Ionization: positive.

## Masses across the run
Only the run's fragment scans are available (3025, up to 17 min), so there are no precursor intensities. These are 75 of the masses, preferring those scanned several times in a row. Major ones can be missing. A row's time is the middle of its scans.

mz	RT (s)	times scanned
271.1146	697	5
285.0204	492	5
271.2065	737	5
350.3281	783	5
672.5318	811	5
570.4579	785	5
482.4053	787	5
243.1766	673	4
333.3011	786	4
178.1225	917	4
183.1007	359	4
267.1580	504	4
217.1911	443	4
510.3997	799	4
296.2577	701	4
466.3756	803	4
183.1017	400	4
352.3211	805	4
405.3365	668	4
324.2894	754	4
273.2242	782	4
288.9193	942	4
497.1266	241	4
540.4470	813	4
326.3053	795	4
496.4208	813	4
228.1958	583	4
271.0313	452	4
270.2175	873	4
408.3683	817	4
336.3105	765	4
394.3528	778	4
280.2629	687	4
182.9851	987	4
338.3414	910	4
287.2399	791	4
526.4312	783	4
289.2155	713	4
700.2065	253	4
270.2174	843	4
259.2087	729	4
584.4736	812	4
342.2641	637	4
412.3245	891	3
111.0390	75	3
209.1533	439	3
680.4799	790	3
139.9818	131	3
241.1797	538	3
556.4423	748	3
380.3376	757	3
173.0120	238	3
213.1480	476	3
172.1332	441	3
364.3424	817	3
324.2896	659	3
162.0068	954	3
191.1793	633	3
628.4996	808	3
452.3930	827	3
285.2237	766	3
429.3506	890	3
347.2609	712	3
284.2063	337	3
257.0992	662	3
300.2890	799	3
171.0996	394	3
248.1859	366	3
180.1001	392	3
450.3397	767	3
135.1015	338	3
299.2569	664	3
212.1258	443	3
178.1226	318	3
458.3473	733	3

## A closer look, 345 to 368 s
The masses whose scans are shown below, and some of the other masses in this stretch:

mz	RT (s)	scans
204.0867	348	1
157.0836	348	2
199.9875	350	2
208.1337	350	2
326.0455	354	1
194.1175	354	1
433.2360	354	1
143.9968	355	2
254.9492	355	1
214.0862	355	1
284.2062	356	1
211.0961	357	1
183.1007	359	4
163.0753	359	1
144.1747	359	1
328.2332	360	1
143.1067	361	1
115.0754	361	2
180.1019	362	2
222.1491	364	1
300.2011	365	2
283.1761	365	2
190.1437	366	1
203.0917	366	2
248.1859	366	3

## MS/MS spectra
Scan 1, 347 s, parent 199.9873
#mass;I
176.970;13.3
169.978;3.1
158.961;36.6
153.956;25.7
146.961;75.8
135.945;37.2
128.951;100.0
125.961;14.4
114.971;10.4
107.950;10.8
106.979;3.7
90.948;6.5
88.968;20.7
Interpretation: Reads as inorganic or metal-containing ion.

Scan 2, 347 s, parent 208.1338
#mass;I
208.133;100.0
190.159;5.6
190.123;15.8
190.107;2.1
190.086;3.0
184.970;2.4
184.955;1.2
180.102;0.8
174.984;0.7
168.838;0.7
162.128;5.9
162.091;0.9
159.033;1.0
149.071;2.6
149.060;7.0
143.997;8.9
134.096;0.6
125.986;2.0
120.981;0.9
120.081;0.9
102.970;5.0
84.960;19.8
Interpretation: Best ion formula, uncertain: C12H18NO2+. This spectrum alone may not be enough to confirm it.

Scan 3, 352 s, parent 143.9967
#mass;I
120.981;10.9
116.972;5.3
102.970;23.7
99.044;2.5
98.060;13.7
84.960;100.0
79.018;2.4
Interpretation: Probably not a sample metabolite as such: calcium adduct ion, CaC3H6NO3+.

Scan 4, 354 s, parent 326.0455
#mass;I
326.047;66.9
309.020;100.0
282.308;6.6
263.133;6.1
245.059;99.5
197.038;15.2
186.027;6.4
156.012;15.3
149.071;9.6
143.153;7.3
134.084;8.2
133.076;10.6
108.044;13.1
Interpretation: Tentative formulas, best first: C12H13ClN5O2S+, score 0.26. Losses from the precursor: NH3 to 309.020. Fragments with one fitting formula: 133.076 C8H9N2+.

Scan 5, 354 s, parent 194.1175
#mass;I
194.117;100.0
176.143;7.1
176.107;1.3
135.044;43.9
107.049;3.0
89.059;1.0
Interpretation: Ion formula C11H16NO2+; adduct and structure open.

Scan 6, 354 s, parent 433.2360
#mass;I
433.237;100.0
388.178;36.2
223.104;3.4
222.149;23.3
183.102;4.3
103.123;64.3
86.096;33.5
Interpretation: Tentative formulas, best first: C20H37N2O6S+, score 0.28. Losses from the precursor: C2H7N to 388.178. Fragments with one fitting formula: 103.123 C5H15N2+, 86.096 C5H12N+. Often a marker: 86.096 (leucine or isoleucine immonium); isomers are possible.

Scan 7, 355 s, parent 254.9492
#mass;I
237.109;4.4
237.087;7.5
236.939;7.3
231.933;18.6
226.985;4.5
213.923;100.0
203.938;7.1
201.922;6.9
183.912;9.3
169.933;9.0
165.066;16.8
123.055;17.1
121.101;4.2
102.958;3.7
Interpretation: Reads as inorganic or metal-containing ion.

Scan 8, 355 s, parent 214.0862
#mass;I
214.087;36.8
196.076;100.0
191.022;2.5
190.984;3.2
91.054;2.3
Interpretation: Tentatively N-phenylanthranilic acid, O=C(O)c1ccccc1Nc1ccccc1 (C13H11NO2, [M+H]+).
Structure candidates for C13H11NO2 [M+H]+, most likely first: N-phenylanthranilic acid, O=C(O)c1ccccc1Nc1ccccc1: 66%; something else: 34%

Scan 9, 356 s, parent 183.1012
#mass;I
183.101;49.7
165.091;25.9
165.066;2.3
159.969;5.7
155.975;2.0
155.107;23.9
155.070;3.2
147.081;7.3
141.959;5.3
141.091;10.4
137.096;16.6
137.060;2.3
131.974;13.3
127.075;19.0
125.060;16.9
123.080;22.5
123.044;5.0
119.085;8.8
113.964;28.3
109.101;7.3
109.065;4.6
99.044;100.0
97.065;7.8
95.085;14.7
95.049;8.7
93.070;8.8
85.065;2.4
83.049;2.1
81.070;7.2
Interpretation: Ion formula C10H15O3+; adduct and structure open.

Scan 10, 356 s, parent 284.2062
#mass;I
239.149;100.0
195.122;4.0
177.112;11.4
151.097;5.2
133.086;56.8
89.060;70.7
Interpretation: Tentatively 3,6,9,12,15-Pentaoxaheptadecan-1-ol, CCOCCOCCOCCOCCOCCO (C12H26O6, [M+NH4]+).
Structure candidates for C12H26O6 [M+NH4]+, most likely first: 3,6,9,12,15-Pentaoxaheptadecan-1-ol, CCOCCOCCOCCOCCOCCO: 55%; something else: 45%

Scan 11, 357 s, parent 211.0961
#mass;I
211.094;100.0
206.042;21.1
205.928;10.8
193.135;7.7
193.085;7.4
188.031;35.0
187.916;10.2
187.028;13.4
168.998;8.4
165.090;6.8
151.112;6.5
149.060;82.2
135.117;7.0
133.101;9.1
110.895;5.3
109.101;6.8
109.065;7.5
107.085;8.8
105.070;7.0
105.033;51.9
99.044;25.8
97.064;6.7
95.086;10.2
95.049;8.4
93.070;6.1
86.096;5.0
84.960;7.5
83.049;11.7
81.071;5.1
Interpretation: Fragments with one fitting formula: 135.117 C10H15+, 133.101 C10H13+, 109.065 C7H9O+, 107.085 C8H11+, 95.086 C7H11+.

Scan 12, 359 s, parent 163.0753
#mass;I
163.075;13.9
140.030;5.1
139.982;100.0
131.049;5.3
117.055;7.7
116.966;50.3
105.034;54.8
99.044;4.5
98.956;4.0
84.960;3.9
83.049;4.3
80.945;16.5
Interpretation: Ion formula C10H11O2+; adduct and structure open. This scan alone may not settle the call. Some main peaks are unassigned, so the spectrum may be mixed.

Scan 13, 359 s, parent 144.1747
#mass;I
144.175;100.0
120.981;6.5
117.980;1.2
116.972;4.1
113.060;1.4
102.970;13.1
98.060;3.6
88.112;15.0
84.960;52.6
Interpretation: Best ion formula, uncertain: C9H22N+.

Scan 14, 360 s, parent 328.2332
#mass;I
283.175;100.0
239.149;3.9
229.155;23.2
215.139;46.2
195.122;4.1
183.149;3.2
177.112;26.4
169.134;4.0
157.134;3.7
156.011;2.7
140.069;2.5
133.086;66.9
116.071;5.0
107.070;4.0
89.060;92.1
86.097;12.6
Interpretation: Tentatively CCOCCOCCOCCOCCOCCOCCO (C14H30O7, [M+NH4]+).
Structure candidates for C14H30O7 [M+NH4]+, most likely first: CCOCCOCCOCCOCCOCCOCCO: 60%; something else: 40%

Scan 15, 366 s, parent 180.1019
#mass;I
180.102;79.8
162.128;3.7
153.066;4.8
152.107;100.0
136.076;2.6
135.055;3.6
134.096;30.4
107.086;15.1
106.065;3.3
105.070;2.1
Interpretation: C10H13NO2, seen as [M+H]+; assigned to fusaric acid, CCCCc1ccc(C(=O)O)nc1. Class: Pyridines and derivatives.
Structure candidates for C10H13NO2 [M+H]+, most likely first: fusaric acid, CCCCc1ccc(C(=O)O)nc1: 92%; something else: 8%

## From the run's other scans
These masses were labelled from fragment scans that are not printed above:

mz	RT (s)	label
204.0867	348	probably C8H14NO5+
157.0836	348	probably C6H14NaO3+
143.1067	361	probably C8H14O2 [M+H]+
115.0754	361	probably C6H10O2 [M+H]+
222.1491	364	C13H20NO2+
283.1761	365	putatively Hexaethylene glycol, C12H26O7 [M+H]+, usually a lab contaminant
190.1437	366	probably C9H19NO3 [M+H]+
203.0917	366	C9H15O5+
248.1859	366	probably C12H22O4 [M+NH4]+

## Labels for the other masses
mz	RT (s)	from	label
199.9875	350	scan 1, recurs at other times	probably an inorganic or metal-containing ion (perhaps background, or a peak's tail)
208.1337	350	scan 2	tentatively C12H18NO2+
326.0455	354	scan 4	not assigned
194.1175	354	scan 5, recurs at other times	C11H16NO2+ (perhaps background, or a peak's tail)
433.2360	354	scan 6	not assigned
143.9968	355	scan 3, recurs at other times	probably a calcium adduct ion (perhaps background, or a peak's tail)
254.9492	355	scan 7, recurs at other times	probably an inorganic or metal-containing ion (perhaps background, or a peak's tail)
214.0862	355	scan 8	tentatively N-phenylanthranilic acid, C13H11NO2 [M+H]+
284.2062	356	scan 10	tentatively 3,6,9,12,15-Pentaoxaheptadecan-1-ol, C12H26O6 [M+NH4]+, usually a lab contaminant
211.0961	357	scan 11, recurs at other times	not assigned (perhaps background, or a peak's tail)
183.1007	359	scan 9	C10H15O3+
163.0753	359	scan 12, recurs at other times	probably C10H11O2+ (the spectrum may be mixed) (perhaps background, or a peak's tail)
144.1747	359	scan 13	tentatively C9H22N+
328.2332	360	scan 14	tentatively CCOCCOCCOCCOCCOCCOCCO, C14H30O7 [M+NH4]+, usually a lab contaminant
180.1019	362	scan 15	fusaric acid, C10H13NO2 [M+H]+
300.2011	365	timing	probably [M+NH4]+ of the molecule that gives 283.1761 (putatively Hexaethylene glycol), usually a lab contaminant

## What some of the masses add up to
- At 365 s, 2 masses probably come from one molecule, putatively Hexaethylene glycol (C12H26O7), usually a lab contaminant: 283.1761 [M+H]+ and 300.2011 [M+NH4]+.